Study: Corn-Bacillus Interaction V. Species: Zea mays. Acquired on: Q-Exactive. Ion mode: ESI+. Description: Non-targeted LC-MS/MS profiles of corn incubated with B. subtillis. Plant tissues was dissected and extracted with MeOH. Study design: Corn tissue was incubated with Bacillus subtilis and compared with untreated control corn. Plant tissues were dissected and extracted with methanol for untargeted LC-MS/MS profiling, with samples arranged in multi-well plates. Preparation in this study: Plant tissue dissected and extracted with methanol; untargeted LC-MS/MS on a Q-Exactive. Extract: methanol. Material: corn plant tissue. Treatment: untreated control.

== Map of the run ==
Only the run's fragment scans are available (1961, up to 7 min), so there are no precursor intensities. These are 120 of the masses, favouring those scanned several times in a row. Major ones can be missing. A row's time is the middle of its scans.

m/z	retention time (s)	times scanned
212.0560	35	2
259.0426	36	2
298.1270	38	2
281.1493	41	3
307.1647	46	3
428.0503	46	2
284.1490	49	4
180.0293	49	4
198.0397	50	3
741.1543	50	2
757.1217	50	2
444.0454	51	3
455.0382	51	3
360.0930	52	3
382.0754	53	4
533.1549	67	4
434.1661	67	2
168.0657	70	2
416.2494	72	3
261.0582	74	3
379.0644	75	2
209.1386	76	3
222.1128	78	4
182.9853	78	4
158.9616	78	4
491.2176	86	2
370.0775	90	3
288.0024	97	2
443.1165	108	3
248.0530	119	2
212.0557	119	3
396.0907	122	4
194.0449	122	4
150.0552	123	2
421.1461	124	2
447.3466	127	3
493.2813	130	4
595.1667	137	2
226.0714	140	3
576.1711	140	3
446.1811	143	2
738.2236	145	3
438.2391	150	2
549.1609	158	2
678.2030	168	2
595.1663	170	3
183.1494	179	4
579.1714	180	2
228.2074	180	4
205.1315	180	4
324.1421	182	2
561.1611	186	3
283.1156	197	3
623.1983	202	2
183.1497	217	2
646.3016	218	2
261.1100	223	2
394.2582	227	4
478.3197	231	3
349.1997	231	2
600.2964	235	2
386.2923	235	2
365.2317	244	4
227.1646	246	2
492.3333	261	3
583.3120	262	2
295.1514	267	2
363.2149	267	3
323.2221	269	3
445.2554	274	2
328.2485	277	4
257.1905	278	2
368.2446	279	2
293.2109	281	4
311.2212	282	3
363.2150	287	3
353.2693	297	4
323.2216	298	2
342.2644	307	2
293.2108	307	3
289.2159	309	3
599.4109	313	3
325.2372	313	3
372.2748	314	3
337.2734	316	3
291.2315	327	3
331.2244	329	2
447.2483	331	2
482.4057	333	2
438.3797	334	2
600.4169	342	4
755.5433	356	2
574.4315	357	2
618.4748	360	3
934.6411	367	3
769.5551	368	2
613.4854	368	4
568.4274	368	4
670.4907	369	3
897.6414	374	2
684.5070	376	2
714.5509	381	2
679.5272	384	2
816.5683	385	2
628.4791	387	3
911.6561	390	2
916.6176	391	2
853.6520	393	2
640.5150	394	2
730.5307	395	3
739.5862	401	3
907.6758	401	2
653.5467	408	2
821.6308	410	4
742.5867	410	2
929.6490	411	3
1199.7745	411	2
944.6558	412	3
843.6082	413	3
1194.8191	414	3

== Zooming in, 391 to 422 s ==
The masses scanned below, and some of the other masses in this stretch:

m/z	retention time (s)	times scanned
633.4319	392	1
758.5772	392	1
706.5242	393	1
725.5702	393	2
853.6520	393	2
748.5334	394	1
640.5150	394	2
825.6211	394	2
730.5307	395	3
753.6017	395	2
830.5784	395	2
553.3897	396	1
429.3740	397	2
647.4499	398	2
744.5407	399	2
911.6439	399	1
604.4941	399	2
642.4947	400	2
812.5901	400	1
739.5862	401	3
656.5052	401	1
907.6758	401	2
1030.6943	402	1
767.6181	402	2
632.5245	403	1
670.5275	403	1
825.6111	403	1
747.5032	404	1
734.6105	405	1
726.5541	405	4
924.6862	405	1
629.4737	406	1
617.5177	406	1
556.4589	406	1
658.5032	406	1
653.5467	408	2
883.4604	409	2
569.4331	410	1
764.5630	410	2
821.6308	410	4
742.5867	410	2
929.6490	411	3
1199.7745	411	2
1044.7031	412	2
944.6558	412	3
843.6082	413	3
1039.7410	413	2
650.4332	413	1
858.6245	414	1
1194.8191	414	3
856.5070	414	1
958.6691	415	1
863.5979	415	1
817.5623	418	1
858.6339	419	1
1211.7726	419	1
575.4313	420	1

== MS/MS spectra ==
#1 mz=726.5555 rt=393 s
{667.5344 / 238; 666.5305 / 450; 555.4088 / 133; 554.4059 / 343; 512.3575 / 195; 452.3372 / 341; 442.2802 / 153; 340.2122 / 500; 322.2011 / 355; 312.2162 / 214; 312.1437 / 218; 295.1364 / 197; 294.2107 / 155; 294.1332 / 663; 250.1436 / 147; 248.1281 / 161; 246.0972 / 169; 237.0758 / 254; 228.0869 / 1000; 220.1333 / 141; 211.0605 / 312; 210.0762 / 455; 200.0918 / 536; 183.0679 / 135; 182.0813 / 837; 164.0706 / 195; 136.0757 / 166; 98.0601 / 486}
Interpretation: No annotation.

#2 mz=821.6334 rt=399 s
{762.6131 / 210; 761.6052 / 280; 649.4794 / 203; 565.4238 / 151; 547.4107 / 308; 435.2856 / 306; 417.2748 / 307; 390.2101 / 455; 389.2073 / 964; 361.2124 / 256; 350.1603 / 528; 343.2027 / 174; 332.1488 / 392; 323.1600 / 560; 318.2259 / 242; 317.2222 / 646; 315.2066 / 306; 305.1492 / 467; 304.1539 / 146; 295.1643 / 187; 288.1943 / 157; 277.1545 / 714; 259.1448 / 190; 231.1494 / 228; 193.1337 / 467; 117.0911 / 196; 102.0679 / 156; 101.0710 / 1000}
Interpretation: By mass alone: 101.0710 C4H9N2O+.

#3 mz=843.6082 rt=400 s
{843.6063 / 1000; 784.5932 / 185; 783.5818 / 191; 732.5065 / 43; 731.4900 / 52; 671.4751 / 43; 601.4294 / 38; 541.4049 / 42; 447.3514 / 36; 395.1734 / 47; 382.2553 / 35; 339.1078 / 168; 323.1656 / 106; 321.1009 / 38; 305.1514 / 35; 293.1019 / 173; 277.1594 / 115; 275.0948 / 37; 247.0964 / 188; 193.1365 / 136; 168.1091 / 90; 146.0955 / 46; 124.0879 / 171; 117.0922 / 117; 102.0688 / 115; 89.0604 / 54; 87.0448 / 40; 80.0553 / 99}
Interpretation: By mass alone: 89.0604 C4H9O2+, 87.0448 C4H7O2+. Often a marker: 89.0604 (polyethylene glycol unit); isomers are possible.

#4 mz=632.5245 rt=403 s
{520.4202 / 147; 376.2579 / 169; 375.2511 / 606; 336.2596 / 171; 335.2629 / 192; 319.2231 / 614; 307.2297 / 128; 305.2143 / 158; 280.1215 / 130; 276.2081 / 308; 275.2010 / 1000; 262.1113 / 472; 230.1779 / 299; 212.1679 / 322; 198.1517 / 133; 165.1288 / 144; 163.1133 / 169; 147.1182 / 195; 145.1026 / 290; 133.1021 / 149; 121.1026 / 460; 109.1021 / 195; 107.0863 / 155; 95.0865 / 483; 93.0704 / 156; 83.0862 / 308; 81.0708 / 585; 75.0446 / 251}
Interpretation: Tentative composition C39H70NO5+.
Peak assignments:
- 75.0446 = C3H7O2+
- 81.0708 = C6H9+
- 83.0862 = C6H11+
- 93.0704 = C7H9+
- 95.0865 = C7H11+
- 107.0863 = C8H11+
- 109.1021 = C8H13+
- 133.1021 = C10H13+
- 275.2010 = C18H27O2+
- 276.2081 = C18H28O2+•
- 305.2143 = C22H27N+•
- 307.2297 = C22H29N+•
- 335.2629 = C24H33N+•
- 375.2511 = C23H35O4+

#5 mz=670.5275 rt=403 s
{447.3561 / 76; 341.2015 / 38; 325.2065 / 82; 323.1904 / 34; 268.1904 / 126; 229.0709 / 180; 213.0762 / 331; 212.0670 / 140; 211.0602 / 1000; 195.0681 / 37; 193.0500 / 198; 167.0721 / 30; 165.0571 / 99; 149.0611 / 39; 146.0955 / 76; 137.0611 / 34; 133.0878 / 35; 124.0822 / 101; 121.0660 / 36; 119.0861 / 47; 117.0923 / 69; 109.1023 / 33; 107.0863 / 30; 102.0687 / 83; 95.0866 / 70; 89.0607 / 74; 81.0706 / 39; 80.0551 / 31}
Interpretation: By mass alone: 95.0866 C7H11+, 89.0607 C4H9O2+.

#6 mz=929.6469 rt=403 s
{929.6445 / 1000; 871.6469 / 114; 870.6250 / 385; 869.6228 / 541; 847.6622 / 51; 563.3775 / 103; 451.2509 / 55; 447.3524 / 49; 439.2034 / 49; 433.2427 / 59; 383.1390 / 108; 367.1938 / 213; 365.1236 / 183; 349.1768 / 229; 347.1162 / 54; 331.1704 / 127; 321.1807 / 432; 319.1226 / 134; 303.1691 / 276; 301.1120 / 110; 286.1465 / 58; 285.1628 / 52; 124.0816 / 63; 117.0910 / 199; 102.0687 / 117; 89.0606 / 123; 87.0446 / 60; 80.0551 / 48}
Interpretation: Mass differences fit C2H4O2 to 869.6228. By mass alone: 89.0606 C4H9O2+, 87.0446 C4H7O2+. Often a marker: 89.0606 (polyethylene glycol unit); isomers are possible.

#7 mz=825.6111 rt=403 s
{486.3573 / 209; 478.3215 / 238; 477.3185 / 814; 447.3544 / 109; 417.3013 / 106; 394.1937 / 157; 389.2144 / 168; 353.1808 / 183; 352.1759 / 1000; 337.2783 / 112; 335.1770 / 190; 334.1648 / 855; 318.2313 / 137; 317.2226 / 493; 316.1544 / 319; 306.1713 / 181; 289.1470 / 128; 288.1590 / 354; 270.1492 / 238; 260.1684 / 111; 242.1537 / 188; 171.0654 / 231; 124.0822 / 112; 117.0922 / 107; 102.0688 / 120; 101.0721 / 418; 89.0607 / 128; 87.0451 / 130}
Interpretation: By mass alone: 101.0721 C4H9N2O+, 89.0607 C4H9O2+, 87.0451 C4H7O2+.

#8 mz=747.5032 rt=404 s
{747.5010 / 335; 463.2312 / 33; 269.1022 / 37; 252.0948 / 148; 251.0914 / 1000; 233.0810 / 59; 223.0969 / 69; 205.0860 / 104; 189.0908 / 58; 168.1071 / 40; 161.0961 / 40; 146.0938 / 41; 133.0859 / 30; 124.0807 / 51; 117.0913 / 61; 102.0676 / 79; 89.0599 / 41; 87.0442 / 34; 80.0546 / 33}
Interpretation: Tentative composition C43H71O10+.
Peak assignments:
- 117.0913 = C6H13O2+
- 189.0908 = C12H13O2+
- 205.0860 = C12H13O3+
- 223.0969 = C12H15O4+
- 233.0810 = C13H13O4+
- 251.0914 = C13H15O5+
- 747.5010 = C43H71O10+ (precursor)

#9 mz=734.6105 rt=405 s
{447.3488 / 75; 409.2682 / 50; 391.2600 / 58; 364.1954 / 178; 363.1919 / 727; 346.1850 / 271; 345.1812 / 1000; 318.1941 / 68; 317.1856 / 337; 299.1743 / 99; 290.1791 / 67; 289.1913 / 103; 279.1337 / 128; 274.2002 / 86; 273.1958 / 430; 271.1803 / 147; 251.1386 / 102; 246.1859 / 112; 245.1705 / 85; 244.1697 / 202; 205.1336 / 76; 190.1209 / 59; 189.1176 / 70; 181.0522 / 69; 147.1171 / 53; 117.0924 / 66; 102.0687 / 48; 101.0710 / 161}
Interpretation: By mass alone: 147.1171 C11H15+, 101.0710 C4H9N2O+.

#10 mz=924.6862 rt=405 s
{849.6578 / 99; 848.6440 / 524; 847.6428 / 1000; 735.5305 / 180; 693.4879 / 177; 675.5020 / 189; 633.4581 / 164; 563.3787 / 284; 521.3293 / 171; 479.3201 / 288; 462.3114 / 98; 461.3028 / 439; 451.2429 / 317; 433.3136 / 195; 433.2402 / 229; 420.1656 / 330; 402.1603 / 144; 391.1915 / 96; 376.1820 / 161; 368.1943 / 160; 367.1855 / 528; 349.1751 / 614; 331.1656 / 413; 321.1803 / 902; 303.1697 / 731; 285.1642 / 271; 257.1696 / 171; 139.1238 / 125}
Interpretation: By mass alone: 139.1238 C8H15N2+.

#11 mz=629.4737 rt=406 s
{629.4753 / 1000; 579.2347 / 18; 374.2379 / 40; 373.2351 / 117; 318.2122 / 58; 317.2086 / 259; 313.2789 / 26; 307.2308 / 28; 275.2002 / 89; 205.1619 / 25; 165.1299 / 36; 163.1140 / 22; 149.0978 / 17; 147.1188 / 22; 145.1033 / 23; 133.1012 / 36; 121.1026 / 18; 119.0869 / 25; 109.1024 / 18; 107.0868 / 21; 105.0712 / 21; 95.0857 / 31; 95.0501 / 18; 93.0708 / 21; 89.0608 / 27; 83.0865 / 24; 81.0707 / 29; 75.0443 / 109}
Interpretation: Tentative composition C37H66NaO6+.
Peak assignments:
- 75.0443 = C3H7O2+
- 81.0707 = C6H9+
- 83.0865 = C6H11+
- 93.0708 = C7H9+
- 95.0501 = C6H7O+
- 95.0857 = C7H11+
- 133.1012 = C10H13+
- 317.2086 = C18H30NaO3+
- 373.2351 = C21H34NaO4+
- 629.4753 = C37H66NaO6+ (precursor)

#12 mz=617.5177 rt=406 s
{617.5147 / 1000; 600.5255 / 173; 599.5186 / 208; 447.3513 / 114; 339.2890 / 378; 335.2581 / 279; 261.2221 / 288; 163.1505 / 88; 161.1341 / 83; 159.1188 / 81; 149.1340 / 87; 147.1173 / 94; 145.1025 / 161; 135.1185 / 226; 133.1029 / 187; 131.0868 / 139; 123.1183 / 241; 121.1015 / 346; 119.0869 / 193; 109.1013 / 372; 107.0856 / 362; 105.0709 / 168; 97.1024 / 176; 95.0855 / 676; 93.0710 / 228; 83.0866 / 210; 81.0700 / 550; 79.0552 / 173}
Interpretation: Tentative composition C39H69O5+.
Peak assignments:
- 79.0552 = C6H7+
- 81.0700 = C6H9+
- 83.0866 = C6H11+
- 93.0710 = C7H9+
- 95.0855 = C7H11+
- 105.0709 = C8H9+
- 107.0856 = C8H11+
- 109.1013 = C8H13+
- 121.1015 = C9H13+
- 147.1173 = C11H15+
- 261.2221 = C18H29O+
- 335.2581 = C21H35O3+
- 339.2890 = C21H39O3+
- 617.5147 = C39H69O5+ (precursor)

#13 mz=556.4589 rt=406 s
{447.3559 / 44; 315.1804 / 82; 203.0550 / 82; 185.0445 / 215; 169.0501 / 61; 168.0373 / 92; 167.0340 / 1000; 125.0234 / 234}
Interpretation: Tentative composition C32H62NO6+.
Peak assignments:
- 125.0234 = C6H5O3+
- 167.0340 = C8H7O4+
- 169.0501 = C8H9O4+
- 185.0445 = C8H9O5+
- 203.0550 = C8H11O6+
- 315.1804 = C16H27O6+

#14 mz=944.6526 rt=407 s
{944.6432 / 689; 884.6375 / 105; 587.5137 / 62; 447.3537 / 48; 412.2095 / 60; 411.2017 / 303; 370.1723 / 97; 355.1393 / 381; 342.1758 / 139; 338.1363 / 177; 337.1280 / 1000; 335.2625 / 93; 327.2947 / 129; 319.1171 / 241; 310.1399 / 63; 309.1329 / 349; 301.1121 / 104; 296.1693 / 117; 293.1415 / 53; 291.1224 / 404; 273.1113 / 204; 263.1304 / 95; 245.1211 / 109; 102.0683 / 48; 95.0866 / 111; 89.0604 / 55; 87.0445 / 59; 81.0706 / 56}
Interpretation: By mass alone: 95.0866 C7H11+, 89.0604 C4H9O2+, 87.0445 C4H7O2+, 81.0706 C6H9+.

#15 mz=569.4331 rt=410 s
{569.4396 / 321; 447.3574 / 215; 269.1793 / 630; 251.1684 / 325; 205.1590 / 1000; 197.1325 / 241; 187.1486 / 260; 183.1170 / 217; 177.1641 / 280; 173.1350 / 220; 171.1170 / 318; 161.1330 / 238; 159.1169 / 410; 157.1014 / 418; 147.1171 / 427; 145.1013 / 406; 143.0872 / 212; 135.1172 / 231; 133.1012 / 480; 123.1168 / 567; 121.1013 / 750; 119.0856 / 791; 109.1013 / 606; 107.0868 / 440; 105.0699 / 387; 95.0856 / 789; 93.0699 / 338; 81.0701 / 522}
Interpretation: By mass alone: 171.1170 C13H15+, 161.1330 C12H17+, 159.1169 C12H15+, 157.1014 C12H13+, 147.1171 C11H15+, 145.1013 C11H13+, 135.1172 C10H15+, 133.1012 C10H13+, 123.1168 C9H15+, 121.1013 C9H13+, 119.0856 C9H11+, 109.1013 C8H13+, 105.0699 C8H9+, 95.0856 C7H11+, 93.0699 C7H9+, 81.0701 C6H9+. Ranked ion formulas (unconfirmed): C35H57N2O4+ 0.14. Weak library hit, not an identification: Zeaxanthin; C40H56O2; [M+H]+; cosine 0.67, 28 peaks.

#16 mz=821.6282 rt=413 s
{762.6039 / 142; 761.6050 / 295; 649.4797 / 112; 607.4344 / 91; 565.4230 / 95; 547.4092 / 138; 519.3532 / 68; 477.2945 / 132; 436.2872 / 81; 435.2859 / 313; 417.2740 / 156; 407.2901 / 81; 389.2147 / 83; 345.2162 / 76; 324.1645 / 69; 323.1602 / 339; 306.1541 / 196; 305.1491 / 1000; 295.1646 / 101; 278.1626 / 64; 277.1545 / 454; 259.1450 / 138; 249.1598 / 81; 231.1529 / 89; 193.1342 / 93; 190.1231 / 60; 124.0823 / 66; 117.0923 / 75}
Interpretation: Mass differences fit C2H4O2 to 761.6050.

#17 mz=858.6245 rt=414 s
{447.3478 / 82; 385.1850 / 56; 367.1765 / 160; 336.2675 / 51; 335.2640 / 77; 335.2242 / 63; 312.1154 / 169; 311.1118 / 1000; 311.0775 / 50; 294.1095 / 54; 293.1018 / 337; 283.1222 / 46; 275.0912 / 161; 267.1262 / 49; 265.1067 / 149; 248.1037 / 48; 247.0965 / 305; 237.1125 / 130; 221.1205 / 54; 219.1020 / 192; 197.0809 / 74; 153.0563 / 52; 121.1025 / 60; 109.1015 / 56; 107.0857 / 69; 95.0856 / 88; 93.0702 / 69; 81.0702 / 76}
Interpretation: By mass alone: 109.1015 C8H13+, 107.0857 C8H11+, 95.0856 C7H11+, 93.0702 C7H9+, 81.0702 C6H9+.

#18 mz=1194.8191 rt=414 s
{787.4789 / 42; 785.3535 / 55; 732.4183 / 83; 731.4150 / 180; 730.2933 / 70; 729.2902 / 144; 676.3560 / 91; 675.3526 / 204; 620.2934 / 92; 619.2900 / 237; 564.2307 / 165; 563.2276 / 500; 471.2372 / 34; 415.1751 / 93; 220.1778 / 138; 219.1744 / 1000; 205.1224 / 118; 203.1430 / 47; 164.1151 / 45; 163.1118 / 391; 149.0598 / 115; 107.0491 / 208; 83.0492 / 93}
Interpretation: [M+NH4]+ of C73H108O12, probably Antioxidant 1010, CC(C)(C)c1cc(CCC(=O)OCC(COC(=O)CCc2cc(C(C)(C)C)c(O)c(C(C)(C)C)c2)(COC(=O)CCc2cc(C(C)(C)C)c(O)c(C(C)(C)C)c2)COC(=O)CCc2cc(C(C)(C)C)c(O)c(C(C)(C)C)c2)cc(C(C)(C)C)c1O.
Peak assignments:
- 83.0492 = C5H7O+
- 107.0491 = C7H7O+ hydroxybenzyl
- 149.0598 = C9H9O2+
- 163.1118 = C11H15O+
- 203.1430 = C14H19O+
- 205.1224 = C13H17O2+
- 219.1744 = C15H23O+
- 415.1751 = C23H27O7+
- 675.3526 = C40H51O9+
- 729.2902 = C41H45O12+
- 731.4150 = C44H59O9+
- 785.3535 = C45H53O12+
- 787.4789 = C48H67O9+
Ranked candidates for C73H108O12 [M+NH4]+:
- Antioxidant 1010, CC(C)(C)c1cc(CCC(=O)OCC(COC(=O)CCc2cc(C(C)(C)C)c(O)c(C(C)(C)C)c2)(COC(=O)CCc2cc(C(C)(C)C)c(O)c(C(C)(C)C)c2)COC(=O)CCc2cc(C(C)(C)C)c(O)c(C(C)(C)C)c2)cc(C(C)(C)C)c1O (0.84)
- something else (0.16)

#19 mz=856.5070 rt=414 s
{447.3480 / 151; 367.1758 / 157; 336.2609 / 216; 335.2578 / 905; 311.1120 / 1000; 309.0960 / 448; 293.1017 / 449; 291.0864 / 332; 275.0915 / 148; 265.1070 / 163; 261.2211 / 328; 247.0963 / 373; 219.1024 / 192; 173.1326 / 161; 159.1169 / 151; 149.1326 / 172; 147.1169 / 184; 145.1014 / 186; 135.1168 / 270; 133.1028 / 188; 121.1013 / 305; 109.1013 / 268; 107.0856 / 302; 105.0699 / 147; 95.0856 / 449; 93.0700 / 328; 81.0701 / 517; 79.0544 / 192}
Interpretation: By mass alone: 173.1326 C13H17+, 159.1169 C12H15+, 149.1326 C11H17+, 147.1169 C11H15+, 145.1014 C11H13+, 135.1168 C10H15+, 121.1013 C9H13+, 109.1013 C8H13+, 107.0856 C8H11+, 105.0699 C8H9+, 95.0856 C7H11+, 93.0700 C7H9+, 81.0701 C6H9+, 79.0544 C6H7+.

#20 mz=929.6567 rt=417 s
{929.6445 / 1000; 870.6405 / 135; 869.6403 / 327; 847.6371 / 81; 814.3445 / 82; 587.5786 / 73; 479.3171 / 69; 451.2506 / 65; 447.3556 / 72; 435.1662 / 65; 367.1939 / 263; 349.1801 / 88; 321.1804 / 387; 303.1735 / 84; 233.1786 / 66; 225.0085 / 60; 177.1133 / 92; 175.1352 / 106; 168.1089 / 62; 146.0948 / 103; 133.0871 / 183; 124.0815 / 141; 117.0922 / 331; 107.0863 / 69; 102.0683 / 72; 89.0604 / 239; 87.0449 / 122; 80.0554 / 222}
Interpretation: By mass alone: 107.0863 C8H11+, 89.0604 C4H9O2+, 87.0449 C4H7O2+. Often a marker: 89.0604 (polyethylene glycol unit); isomers are possible.

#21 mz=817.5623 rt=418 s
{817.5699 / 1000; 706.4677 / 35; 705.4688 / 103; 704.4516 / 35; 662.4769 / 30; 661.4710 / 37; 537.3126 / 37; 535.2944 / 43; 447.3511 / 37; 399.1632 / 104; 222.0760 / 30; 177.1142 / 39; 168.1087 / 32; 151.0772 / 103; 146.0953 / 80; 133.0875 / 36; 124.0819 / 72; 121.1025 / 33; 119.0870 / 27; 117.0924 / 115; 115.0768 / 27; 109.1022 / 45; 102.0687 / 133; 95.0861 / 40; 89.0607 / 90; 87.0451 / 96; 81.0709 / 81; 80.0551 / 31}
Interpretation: By mass alone: 109.1022 C8H13+, 95.0861 C7H11+, 89.0607 C4H9O2+, 87.0451 C4H7O2+, 81.0709 C6H9+. Often a marker: 89.0607 (polyethylene glycol unit); isomers are possible.

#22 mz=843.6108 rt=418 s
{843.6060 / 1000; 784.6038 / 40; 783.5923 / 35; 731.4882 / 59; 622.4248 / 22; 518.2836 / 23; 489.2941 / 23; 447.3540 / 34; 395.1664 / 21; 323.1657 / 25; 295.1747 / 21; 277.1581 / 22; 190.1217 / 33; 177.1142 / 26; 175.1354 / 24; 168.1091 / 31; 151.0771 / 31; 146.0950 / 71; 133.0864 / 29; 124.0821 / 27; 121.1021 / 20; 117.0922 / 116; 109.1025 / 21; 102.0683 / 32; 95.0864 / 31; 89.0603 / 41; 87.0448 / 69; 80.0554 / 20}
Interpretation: Mass differences fit C2H4O2 to 783.5923. By mass alone: 133.0864 C6H13O3+, 121.1021 C9H13+, 95.0864 C7H11+, 89.0603 C4H9O2+, 87.0448 C4H7O2+. Often a marker: 133.0864 (polyethylene glycol unit), 89.0603 (polyethylene glycol unit); isomers are possible.

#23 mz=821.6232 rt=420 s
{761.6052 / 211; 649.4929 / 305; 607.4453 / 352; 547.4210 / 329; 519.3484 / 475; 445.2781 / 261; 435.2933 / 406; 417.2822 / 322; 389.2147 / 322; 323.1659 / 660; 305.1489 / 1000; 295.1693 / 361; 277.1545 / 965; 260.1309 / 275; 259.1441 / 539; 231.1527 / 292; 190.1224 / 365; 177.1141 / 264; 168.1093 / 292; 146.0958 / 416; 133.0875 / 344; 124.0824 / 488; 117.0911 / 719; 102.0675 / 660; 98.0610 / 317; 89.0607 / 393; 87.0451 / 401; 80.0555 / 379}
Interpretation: Mass differences fit C2H4O2 to 761.6052. By mass alone: 146.0958 C10H12N+, 98.0610 C5H8NO+, 89.0607 C4H9O2+, 87.0451 C4H7O2+. Often a marker: 89.0607 (polyethylene glycol unit); isomers are possible.

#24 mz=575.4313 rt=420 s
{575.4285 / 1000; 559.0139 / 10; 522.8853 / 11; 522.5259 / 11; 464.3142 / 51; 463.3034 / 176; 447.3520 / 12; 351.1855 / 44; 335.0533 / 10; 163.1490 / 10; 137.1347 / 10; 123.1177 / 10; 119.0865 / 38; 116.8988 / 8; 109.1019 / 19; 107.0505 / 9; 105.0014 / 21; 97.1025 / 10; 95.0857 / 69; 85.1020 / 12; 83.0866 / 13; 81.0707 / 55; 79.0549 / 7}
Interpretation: Ranked ion formulas (unconfirmed): C35H59O6+ 0.58. The first would be C35H58O6 as [M+H]+. If C35H59O6+: peaks explained: 463.3034 C27H43O6+, 163.1490 C12H19+, 123.1177 C9H15+, 119.0865 C9H11+, 109.1019 C8H13+, 95.0857 C7H11+, 85.1020 C6H13+, 83.0866 C6H11+, 81.0707 C6H9+, 79.0549 C6H7+.

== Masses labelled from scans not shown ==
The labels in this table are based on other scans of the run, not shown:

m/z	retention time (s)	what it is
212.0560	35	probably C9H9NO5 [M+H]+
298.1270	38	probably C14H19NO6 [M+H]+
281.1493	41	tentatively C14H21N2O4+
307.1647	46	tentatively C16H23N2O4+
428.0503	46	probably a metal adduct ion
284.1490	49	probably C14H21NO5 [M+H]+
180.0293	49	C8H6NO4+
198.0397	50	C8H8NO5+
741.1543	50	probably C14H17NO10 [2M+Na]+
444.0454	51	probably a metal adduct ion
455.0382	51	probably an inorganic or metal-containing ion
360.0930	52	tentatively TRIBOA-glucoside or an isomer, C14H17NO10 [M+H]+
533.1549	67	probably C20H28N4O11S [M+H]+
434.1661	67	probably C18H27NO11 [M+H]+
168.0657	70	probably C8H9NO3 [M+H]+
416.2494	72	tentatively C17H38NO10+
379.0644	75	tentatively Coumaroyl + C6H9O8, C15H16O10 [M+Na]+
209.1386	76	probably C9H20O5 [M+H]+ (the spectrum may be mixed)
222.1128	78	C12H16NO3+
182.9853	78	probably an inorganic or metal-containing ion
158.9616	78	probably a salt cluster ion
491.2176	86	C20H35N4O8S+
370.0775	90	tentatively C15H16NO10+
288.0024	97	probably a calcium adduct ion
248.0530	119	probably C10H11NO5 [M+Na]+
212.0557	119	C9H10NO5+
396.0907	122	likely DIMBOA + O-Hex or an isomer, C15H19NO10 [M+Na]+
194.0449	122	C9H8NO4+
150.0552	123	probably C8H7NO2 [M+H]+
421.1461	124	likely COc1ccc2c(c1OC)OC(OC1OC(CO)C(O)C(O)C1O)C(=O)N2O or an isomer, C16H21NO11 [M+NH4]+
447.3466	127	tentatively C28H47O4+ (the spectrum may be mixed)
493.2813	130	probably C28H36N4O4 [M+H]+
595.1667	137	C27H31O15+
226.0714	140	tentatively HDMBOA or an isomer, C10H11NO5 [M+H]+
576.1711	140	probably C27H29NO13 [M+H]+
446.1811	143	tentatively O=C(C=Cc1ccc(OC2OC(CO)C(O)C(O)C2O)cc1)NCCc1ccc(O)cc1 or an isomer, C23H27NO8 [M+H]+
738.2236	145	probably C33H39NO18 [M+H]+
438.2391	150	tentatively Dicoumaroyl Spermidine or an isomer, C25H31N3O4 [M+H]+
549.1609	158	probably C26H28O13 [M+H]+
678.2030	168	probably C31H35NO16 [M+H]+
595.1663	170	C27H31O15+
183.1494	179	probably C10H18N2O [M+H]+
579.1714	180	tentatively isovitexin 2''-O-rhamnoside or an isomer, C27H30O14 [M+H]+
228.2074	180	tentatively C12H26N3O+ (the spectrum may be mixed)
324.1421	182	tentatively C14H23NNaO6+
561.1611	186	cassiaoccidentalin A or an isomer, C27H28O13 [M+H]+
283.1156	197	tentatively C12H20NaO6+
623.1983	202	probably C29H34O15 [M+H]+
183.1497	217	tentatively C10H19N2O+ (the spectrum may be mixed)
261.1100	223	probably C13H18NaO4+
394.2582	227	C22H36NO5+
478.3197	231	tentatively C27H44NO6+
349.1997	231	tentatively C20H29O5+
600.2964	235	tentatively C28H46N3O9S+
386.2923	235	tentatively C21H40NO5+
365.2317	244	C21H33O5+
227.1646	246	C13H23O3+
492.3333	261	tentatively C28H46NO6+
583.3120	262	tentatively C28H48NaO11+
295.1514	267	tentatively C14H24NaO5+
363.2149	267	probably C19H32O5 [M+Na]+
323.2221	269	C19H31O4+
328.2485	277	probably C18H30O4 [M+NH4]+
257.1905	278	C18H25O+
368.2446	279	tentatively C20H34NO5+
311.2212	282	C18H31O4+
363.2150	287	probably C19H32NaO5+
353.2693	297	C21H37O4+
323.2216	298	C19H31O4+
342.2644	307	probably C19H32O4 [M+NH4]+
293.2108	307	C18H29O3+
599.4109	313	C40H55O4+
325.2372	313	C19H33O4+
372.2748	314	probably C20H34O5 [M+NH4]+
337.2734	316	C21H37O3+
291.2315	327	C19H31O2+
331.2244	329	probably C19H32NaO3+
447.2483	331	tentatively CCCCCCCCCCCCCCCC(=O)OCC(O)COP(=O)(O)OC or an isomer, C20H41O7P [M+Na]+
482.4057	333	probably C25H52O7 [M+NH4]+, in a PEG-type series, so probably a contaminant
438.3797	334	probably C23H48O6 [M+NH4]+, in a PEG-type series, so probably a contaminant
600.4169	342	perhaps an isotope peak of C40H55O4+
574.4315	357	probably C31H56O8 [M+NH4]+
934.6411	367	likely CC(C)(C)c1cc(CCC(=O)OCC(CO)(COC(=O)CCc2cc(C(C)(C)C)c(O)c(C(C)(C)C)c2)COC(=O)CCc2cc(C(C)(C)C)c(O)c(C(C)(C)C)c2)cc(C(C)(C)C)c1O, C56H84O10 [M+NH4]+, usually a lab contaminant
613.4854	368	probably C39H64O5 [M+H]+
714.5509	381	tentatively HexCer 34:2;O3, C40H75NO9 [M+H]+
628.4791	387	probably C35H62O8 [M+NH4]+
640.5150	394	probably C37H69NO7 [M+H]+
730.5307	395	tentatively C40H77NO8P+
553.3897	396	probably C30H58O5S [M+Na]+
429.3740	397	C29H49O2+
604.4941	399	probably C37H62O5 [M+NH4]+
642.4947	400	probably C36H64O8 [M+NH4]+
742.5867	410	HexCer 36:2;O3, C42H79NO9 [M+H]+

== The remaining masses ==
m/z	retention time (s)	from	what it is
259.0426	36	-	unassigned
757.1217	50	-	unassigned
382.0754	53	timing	probably [M+Na]+ of the molecule that gives 360.0930 (tentatively TRIBOA-glucoside or an isomer)
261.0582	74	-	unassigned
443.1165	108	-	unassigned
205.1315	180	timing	probably [M+Na]+ of the molecule that gives 183.1494 (C10H18N2O)
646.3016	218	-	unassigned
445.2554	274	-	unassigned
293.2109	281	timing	probably [M+H-H2O]+ of the molecule that gives 328.2485 (C18H30O4)
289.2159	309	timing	probably [M+H-2H2O]+ of the molecule that gives 342.2644 (C19H32O4)
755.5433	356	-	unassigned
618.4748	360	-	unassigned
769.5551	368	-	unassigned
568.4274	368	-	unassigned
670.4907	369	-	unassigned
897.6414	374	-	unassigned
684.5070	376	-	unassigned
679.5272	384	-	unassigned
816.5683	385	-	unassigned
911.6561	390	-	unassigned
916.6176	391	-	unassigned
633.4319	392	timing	probably [M+Na]+ of the molecule that gives 628.4791 (C35H62O8)
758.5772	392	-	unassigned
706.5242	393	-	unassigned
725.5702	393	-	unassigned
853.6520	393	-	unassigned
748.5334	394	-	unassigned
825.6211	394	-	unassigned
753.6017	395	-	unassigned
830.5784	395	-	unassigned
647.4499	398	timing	probably [M+Na]+ of the molecule that gives 642.4947 (C36H64O8)
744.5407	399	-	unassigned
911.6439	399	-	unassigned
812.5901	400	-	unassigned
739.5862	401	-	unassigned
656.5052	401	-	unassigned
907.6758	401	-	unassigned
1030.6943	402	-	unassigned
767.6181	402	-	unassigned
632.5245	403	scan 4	tentatively C39H70NO5+
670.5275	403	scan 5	unassigned
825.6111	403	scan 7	unassigned
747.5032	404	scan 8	tentatively C43H71O10+
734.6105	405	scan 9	unassigned
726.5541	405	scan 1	unassigned
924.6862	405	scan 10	unassigned
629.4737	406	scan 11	tentatively C37H66NaO6+
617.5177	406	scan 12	tentatively C39H69O5+
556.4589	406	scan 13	tentatively C32H62NO6+
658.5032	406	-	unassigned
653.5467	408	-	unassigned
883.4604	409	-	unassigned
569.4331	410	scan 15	unassigned
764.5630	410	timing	probably [M+Na]+ of the molecule that gives 742.5867 (HexCer 36:2;O3)
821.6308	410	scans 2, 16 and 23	unassigned
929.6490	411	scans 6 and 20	unassigned
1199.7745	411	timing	probably [M+Na]+ of the molecule that gives 1194.8191 (likely Antioxidant 1010), usually a lab contaminant
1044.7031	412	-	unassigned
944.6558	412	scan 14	unassigned
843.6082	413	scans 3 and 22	unassigned
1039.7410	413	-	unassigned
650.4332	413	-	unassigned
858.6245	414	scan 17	unassigned
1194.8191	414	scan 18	likely Antioxidant 1010, C73H108O12 [M+NH4]+, usually a lab contaminant
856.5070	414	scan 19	unassigned
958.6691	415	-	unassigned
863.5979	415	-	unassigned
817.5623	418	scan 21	unassigned
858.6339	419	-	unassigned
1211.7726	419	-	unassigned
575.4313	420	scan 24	unassigned

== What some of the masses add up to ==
- At 52 s, 2 masses probably come from one molecule, tentatively TRIBOA-glucoside or an isomer (C14H17NO10): 360.0930 [M+H]+ and 382.0754 [M+Na]+.
- At 179 s, 2 masses probably come from one molecule, C10H18N2O: 183.1494 [M+H]+ and 205.1315 [M+Na]+.
- At 277 s, 2 masses probably come from one molecule, C18H30O4: 328.2485 [M+NH4]+ and 293.2109 [M+H-H2O]+.
- At 307 s, 2 masses probably come from one molecule, C19H32O4: 342.2644 [M+NH4]+ and 289.2159 [M+H-2H2O]+.
- At 387 s, 2 masses probably come from one molecule, C35H62O8: 628.4791 [M+NH4]+ and 633.4319 [M+Na]+.
- At 400 s, 2 masses probably come from one molecule, C36H64O8: 642.4947 [M+NH4]+ and 647.4499 [M+Na]+.
- At 410 s, 2 masses probably come from one molecule, HexCer 36:2;O3 (C42H79NO9): 742.5867 [M+H]+ and 764.5630 [M+Na]+.
- At 414 s, 2 masses probably come from one molecule, likely Antioxidant 1010 (C73H108O12), usually a lab contaminant: 1194.8191 [M+NH4]+ and 1199.7745 [M+Na]+.